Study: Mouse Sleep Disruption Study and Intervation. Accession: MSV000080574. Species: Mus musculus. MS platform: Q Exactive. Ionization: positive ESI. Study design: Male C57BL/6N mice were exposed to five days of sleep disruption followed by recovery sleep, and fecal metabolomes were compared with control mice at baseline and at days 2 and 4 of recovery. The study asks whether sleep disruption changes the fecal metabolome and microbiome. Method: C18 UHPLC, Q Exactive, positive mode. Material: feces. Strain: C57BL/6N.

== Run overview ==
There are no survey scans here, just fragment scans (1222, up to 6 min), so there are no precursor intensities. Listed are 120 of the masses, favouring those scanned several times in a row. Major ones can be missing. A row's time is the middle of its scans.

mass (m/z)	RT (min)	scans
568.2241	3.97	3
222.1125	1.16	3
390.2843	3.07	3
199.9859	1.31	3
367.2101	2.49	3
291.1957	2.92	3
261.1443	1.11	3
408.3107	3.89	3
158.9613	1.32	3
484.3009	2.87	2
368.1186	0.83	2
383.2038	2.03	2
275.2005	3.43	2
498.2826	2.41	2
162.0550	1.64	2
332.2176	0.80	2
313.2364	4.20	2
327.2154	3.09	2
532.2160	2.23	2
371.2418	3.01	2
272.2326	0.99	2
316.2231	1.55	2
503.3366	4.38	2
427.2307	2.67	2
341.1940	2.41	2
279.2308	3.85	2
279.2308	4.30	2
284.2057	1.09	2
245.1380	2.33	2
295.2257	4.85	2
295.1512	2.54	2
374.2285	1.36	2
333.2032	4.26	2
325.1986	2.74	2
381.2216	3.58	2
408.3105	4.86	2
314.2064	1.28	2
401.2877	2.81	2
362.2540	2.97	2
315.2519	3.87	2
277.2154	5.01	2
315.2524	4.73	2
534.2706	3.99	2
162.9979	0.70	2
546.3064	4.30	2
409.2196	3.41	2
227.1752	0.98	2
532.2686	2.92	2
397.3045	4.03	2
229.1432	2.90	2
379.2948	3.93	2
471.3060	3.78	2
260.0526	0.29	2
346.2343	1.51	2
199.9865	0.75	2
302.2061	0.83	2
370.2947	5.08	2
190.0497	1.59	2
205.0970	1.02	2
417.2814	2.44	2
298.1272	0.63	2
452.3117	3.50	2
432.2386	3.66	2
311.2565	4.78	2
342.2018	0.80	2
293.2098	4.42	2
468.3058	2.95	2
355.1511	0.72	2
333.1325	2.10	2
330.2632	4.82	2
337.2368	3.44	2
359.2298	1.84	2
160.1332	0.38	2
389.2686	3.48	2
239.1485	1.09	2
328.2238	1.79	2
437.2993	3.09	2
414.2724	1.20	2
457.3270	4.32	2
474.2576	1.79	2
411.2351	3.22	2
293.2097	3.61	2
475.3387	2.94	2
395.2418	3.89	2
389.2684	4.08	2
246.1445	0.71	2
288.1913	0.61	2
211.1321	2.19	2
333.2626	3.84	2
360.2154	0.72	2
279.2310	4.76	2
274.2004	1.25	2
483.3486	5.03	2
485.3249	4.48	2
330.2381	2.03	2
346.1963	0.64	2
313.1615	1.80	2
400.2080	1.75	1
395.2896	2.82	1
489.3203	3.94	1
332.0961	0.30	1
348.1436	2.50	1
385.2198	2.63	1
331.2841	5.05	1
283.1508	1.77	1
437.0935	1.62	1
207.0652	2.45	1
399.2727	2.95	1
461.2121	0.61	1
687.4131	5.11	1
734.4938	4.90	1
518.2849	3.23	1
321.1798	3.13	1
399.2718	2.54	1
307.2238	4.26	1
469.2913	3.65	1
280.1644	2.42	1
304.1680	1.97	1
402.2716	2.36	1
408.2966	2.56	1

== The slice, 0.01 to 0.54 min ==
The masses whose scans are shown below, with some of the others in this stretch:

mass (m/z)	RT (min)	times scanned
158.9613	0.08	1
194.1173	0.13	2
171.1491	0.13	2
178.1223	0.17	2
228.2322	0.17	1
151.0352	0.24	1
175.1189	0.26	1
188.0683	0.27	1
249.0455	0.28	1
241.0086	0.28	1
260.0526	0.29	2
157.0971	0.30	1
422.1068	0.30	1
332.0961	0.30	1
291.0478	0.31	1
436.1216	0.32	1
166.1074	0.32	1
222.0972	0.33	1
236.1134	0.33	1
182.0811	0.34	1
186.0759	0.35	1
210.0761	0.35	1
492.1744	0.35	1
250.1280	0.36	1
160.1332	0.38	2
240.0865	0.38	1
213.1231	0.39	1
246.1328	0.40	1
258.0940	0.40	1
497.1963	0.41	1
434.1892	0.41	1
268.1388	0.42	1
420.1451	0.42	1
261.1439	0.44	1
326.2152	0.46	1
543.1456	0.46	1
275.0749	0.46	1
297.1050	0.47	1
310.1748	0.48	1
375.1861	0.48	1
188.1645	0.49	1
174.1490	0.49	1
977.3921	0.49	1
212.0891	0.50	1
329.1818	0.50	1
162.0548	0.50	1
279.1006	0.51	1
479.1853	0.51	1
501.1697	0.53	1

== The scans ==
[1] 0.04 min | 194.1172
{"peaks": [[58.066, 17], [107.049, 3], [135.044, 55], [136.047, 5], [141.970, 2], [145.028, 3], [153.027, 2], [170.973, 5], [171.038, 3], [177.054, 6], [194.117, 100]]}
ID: Ion C11H16NO2+, likely [M+H]+ of C11H15NO2; structure open. This scan alone may not settle the call.
Candidates for C11H15NO2 [M+H]+, with the chance of each: Butyl 4-aminobenzoate, CCCCOC(=O)c1ccc(N)cc1, p=0.08; CNC(C)Cc1cccc(C(=O)O)c1 (in silico), p=0.05; 4-[2-(methylamino)propyl]benzoic acid, CNC(C)Cc1ccc(C(=O)O)cc1, p=0.03; other, p=0.84
Fragment ions: 58.066 = C3H8N+; 107.049 = C7H7O+ (loss of C4H9NO); 135.044 = C8H7O2+ (loss of C3H9N); 194.117 = precursor

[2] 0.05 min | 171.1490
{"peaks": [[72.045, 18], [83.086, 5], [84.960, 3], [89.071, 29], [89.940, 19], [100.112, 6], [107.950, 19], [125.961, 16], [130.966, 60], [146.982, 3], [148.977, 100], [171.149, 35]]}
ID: Ion formula probably C9H19N2O+. Some main peaks are unassigned, so the spectrum may be mixed.

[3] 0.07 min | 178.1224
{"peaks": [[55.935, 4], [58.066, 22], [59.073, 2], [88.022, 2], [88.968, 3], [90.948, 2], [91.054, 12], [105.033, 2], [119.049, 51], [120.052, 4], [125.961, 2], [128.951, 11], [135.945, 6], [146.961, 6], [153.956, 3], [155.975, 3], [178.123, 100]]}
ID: [M]+ of C11H16NO, probably trimethyl(phenacyl)azanium, C[N+](C)(C)CC(=O)c1ccccc1.
Candidates for C11H16NO [M]+, with the chance of each: trimethyl(phenacyl)azanium, C[N+](C)(C)CC(=O)c1ccccc1, p=0.76; other, p=0.24
Fragment ions: 58.066 = C3H8N+ dimethyliminium; 91.054 = C7H7+ (loss of C4H9NO); 119.049 = C8H7O+ (loss of C3H9N); 178.123 = precursor

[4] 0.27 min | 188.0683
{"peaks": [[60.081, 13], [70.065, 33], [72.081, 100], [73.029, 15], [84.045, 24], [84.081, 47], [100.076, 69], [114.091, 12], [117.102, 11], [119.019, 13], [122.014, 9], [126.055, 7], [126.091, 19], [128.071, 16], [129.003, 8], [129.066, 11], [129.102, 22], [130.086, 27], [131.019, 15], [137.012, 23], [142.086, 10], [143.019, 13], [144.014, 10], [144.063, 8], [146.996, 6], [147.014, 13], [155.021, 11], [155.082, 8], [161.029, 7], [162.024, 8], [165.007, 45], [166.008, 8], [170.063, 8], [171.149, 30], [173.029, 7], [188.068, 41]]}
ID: By mass alone: 84.081 C5H10N+, 84.045 C4H6NO+, 73.029 C3H5O2+, 70.065 C4H8N+, 60.081 C3H10N+. Commonly read as 84.081 (lysine or pipecolate immonium), 84.045 (glutamate or glutamine fragment), 70.065 (proline immonium), though other structures fit. No confident formula. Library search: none.

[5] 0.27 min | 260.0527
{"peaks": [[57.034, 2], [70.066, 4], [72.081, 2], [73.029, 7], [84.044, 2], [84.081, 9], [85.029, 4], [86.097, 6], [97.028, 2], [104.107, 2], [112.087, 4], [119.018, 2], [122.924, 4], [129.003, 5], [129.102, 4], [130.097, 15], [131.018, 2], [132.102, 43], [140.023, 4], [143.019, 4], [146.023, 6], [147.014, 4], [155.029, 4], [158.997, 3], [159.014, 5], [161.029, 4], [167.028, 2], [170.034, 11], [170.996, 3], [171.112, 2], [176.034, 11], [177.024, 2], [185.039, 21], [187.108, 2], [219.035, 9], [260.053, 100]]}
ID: Ion formula probably C8H15KNO6+. Another ion of the same compound would help confirm this.
Fragment ions: 57.034 = C3H5O+; 70.066 = C4H8N+; 72.081 = C4H10N+; 73.029 = C3H5O2+; 84.081 = C5H10N+; 85.029 = C4H5O2+; 86.097 = C5H12N+; 97.028 = C5H5O2+; 132.102 = C6H14NO2+; 260.053 = precursor

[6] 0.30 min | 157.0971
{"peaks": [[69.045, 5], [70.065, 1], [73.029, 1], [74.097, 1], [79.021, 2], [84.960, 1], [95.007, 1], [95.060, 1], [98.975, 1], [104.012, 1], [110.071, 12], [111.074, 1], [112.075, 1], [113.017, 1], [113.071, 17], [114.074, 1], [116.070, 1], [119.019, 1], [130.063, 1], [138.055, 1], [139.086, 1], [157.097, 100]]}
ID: Ion C7H13N2O2+, likely [M+H]+ of C7H12N2O2; structure open.
Fragment ions: 69.045 = C3H5N2+ (loss of C4H8O2); 74.097 = C4H12N+ (loss of C3HNO2); 95.060 = C5H7N2+ (loss of C2H6O2); 113.071 = C5H9N2O+ (loss of C2H4O); 157.097 = precursor

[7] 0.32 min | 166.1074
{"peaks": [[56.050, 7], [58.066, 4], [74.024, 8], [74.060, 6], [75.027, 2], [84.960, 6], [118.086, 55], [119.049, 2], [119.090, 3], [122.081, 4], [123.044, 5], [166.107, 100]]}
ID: Composition C6H16NO4+; not identified further.
Candidates for C6H15NO4 [M+H]+, with the chance of each: 2-hydroxy-N,N-bis(2-hydroxyethyl)ethanamine oxide, [O-][N+](CCO)(CCO)CCO, p=0.48; other, p=0.52
Fragment ions: 56.050 = C3H6N+; 58.066 = C3H8N+; 74.024 = C2H4NO2+; 74.060 = C3H8NO+ (loss of C3H8O3); 118.086 = C5H12NO2+ (loss of CH4O2); 122.081 = C4H12NO3+ (loss of C2H4O); 166.107 = precursor

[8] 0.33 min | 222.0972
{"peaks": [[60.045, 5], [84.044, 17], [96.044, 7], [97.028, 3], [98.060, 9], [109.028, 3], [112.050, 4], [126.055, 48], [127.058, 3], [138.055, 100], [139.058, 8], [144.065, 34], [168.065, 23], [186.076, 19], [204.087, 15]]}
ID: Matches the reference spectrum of N-acetylglucosamine. Formula C8H15NO6, ion [M+H]+, structure O1C(O)C(NC(C)=O)C(O)C(O)C1CO. The isomer N-Acetyl-D-Mannosamine (CC(O)=NC(C=O)C(O)C(O)C(O)CO) fits about as well. (Organic oxygen compounds > Organooxygen compounds).
Fragment ions: 60.045 = C2H6NO+; 84.044 = C4H6NO+; 96.044 = C5H6NO+; 97.028 = C5H5O2+; 98.060 = C5H8NO+; 109.028 = C6H5O2+; 126.055 = C6H8NO2+; 138.055 = C7H8NO2+; 144.065 = C6H10NO3+ (loss of C2H6O3); 168.065 = C8H10NO3+ (loss of 3 H2O); 186.076 = C8H12NO4+ (loss of 2 H2O); 204.087 = C8H14NO5+ (loss of H2O)

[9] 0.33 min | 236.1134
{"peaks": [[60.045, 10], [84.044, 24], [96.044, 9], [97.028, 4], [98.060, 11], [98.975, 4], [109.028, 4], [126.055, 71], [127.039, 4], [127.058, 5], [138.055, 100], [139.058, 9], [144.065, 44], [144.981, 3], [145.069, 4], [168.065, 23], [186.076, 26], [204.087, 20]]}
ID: Composition C9H18NO6+; not identified further. Likely class: Organooxygen compounds.
Fragment ions: 60.045 = C2H6NO+; 84.044 = C4H6NO+; 96.044 = C5H6NO+; 97.028 = C5H5O2+; 98.060 = C5H8NO+; 109.028 = C6H5O2+; 126.055 = C6H8NO2+; 138.055 = C7H8NO2+; 144.065 = C6H10NO3+ (loss of C3H8O3); 168.065 = C8H10NO3+; 186.076 = C8H12NO4+; 204.087 = C8H14NO5+ (loss of CH4O)

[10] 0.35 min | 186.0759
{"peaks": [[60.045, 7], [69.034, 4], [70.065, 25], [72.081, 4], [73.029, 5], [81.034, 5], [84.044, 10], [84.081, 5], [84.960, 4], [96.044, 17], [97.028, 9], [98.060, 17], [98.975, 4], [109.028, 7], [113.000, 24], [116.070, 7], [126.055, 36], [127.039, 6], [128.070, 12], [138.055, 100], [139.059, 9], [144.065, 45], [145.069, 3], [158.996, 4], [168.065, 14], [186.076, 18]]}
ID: Appears at about the same time as scan 8, and the two masses fit one molecule, C8H15NO6, as [M+H]+ there and [M+H-2H2O]+ here. So this ion is probably C8H12NO4+.
Fragment ions: 60.045 = C2H6NO+; 70.065 = C4H8N+; 72.081 = C4H10N+; 73.029 = C3H5O2+; 81.034 = C5H5O+; 84.044 = C4H6NO+; 84.081 = C5H10N+; 96.044 = C5H6NO+ (loss of C3H6O3); 97.028 = C5H5O2+ (loss of C3H7NO2); 98.060 = C5H8NO+ (loss of C3H4O3); 109.028 = C6H5O2+ (loss of C2H7NO2); 116.070 = C5H10NO2+ (loss of C3H2O2); 126.055 = C6H8NO2+ (loss of C2H4O2); 127.039 = C6H7O3+ (loss of C2H5NO); 128.070 = C6H10NO2+ (loss of C2H2O2); 138.055 = C7H8NO2+ (loss of CH4O2); 144.065 = C6H10NO3+ (loss of C2H2O); 168.065 = C8H10NO3+ (loss of H2O); 186.076 = precursor

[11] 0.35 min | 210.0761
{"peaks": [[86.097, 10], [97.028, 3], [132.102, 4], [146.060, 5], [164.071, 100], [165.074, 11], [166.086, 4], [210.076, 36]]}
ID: Ion C10H12NO4+, likely [M+H]+ of C10H11NO4; structure open.
Fragment ions: 146.060 = C9H8NO+ (loss of CH2O2 + H2O); 164.071 = C9H10NO2+ (loss of CH2O2); 210.076 = precursor

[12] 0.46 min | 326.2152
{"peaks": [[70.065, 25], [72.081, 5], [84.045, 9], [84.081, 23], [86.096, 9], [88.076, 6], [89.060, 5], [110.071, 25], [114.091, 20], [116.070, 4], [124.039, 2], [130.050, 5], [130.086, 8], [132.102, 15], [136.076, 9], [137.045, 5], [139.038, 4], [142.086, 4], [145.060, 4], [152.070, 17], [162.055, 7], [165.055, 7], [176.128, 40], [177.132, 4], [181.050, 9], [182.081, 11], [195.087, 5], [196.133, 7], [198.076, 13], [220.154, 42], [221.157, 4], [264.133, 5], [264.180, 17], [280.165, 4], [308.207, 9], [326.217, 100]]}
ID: Mass differences fit H2O to 308.207. By mass alone: 116.070 C5H10NO2+, 89.060 C4H9O2+, 88.076 C4H10NO+, 86.096 C5H12N+, 84.081 C5H10N+, 84.045 C4H6NO+, 72.081 C4H10N+, 70.065 C4H8N+. Commonly read as 86.096 (leucine or isoleucine immonium), 84.081 (lysine or pipecolate immonium), 84.045 (glutamate or glutamine fragment), though other structures fit. No confident formula. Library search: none.

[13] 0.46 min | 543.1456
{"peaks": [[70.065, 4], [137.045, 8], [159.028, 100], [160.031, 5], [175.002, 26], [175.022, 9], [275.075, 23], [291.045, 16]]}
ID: Formula candidates: C22H27N2O14+, score 0.27. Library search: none.

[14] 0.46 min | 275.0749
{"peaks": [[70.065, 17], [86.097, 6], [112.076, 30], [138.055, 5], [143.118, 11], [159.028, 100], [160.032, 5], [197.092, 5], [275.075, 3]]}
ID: Ion C10H12N4NaO4+, likely [M+Na]+ of C10H12N4O4; structure open.
Candidates for C10H12N4O4 [M+Na]+, with the chance of each: Deoxyinosine, O=c1[nH]cnc2c1ncn2C1CC(O)C(CO)O1, p=0.28; other, p=0.72
Fragment ions: 70.065 = C4H8N+; 112.076 = C6H10NO+; 138.055 = C7H8NO2+; 159.028 = C5H4N4NaO+; 275.075 = precursor

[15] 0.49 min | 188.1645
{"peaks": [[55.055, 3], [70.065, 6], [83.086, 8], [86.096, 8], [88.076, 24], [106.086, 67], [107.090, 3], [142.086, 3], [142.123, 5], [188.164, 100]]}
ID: Ion C10H22NO2+, likely [M+H]+ of C10H21NO2; structure open. Likely class: Organonitrogen compounds.
Candidates for C10H21NO2 [M+H]+, with the chance of each: Cyclohexyldiethanolamine, OCCN(CCO)C1CCCCC1, p=0.39; other, p=0.61
Fragment ions: 55.055 = C4H7+; 70.065 = C4H8N+; 83.086 = C6H11+; 86.096 = C5H12N+; 88.076 = C4H10NO+; 106.086 = C4H12NO2+ (loss of C6H10); 142.123 = C8H16NO+ (loss of C2H6O); 188.164 = precursor

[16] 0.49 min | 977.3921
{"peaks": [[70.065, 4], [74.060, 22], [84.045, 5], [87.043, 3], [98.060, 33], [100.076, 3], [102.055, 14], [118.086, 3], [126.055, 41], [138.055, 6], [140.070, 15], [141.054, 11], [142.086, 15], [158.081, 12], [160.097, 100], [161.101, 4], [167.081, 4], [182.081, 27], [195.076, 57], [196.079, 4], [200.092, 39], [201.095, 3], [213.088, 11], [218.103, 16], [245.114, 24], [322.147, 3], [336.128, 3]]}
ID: By mass alone: 102.055 C4H8NO2+, 84.045 C4H6NO+, 74.060 C3H8NO+. No confident formula. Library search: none.

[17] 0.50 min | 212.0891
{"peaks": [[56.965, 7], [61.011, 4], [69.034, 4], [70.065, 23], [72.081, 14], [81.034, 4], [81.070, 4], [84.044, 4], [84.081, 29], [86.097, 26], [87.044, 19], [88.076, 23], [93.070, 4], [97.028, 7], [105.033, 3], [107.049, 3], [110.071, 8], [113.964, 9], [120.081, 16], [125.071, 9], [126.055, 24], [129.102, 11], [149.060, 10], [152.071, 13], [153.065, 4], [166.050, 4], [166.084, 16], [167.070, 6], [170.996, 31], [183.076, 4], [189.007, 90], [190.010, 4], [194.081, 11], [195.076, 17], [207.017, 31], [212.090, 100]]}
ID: Ion C8H15NNaO4+, likely [M+Na]+ of C8H15NO4; structure open. Likely class: Carboxylic acids and derivatives. Another ion of the same compound would help confirm this.
Fragment ions: 70.065 = C4H8N+; 72.081 = C4H10N+; 81.034 = C5H5O+; 81.070 = C6H9+; 84.044 = C4H6NO+; 84.081 = C5H10N+; 86.097 = C5H12N+; 87.044 = C4H7O2+; 88.076 = C4H10NO+; 93.070 = C7H9+; 97.028 = C5H5O2+; 120.081 = C8H10N+; 126.055 = C6H8NO2+; 152.071 = C8H10NO2+; 166.084 = C7H13NNaO2+ (loss of CH2O2); 212.090 = precursor

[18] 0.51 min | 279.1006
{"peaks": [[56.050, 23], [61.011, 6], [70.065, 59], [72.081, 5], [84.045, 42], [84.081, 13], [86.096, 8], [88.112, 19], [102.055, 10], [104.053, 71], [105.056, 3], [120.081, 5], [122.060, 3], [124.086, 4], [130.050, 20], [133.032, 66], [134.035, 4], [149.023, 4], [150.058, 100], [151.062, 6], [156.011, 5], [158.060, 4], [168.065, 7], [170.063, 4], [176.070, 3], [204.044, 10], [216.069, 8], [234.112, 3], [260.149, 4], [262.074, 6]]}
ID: Level 3: C10H18N2O5S | [M+H]+ | gamma-Glutamylmethionine or isomer | CSCCC(N=C(O)CCC(N)C(=O)O)C(=O)O. Compound class: Organic acids and derivatives / Carboxylic acids and derivatives.
Fragment ions: 56.050 = C3H6N+; 61.011 = C2H5S+; 84.045 = C4H6NO+; 102.055 = C4H8NO2+; 104.053 = C4H10NS+; 122.060 = C7H8NO+; 130.050 = C5H8NO3+; 133.032 = C5H9O2S+; 150.058 = C5H12NO2S+; 168.065 = C8H10NO3+; 170.063 = C8H12NOS+; 216.069 = C9H14NO3S+ (loss of CH5NO2); 262.074 = C10H16NO5S+ (loss of NH3)

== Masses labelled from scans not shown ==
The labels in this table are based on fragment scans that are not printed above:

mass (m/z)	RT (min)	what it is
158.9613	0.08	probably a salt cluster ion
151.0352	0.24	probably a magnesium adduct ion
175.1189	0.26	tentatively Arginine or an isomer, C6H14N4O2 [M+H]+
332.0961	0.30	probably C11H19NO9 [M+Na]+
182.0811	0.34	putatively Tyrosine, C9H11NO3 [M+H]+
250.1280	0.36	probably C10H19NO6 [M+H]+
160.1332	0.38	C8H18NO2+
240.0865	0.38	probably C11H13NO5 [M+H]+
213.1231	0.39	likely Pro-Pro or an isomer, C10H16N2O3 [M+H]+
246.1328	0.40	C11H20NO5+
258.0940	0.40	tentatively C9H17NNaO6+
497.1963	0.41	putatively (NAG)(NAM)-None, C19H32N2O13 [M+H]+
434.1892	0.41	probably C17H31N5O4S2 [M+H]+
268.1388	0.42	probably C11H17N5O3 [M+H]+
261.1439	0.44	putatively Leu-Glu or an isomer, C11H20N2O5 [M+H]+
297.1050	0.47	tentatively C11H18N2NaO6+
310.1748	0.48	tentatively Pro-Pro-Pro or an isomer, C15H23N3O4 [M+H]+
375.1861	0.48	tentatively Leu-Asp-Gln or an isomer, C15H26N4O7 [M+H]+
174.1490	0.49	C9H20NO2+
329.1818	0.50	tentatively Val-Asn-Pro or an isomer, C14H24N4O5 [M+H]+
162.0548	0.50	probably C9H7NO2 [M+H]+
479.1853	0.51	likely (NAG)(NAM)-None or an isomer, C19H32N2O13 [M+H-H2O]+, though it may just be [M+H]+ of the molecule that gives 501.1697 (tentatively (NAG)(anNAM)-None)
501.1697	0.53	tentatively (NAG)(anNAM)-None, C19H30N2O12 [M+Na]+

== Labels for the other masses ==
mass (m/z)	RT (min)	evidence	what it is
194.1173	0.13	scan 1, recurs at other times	probably C11H15NO2 [M+H]+ (perhaps background, or a peak's tail)
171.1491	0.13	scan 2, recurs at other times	tentatively C9H19N2O+ (the spectrum may be mixed) (perhaps background, or a peak's tail)
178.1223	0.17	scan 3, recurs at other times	likely trimethyl(phenacyl)azanium, C11H16NO [M]+ (perhaps background, or a peak's tail)
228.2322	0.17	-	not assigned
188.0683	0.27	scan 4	not assigned
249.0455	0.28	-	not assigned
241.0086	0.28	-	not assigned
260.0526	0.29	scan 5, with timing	probably [M+K]+ of the molecule that gives 222.0972 (putatively N-acetylglucosamine or an isomer)
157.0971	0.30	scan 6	probably C7H12N2O2 [M+H]+
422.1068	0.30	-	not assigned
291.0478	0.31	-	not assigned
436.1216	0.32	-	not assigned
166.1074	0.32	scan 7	C6H16NO4+
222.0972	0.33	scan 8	putatively N-acetylglucosamine or an isomer, C8H15NO6 [M+H]+
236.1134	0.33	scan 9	C9H18NO6+
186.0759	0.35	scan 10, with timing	probably [M+H-2H2O]+ of the molecule that gives 222.0972 (putatively N-acetylglucosamine or an isomer)
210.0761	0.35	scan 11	probably C10H11NO4 [M+H]+
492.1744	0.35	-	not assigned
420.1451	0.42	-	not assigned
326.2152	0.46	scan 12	not assigned
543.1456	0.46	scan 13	not assigned
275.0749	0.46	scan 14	probably C10H12N4O4 [M+Na]+
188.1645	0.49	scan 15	probably C10H21NO2 [M+H]+
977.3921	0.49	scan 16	not assigned
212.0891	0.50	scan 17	probably C8H15NO4 [M+Na]+
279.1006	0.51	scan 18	tentatively gamma-Glutamylmethionine or an isomer, C10H18N2O5S [M+H]+

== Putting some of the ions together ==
- At 0.33 min, 3 masses probably come from one molecule, putatively N-acetylglucosamine or an isomer (C8H15NO6): 222.0972 [M+H]+, 260.0526 [M+K]+ and 186.0759 [M+H-2H2O]+.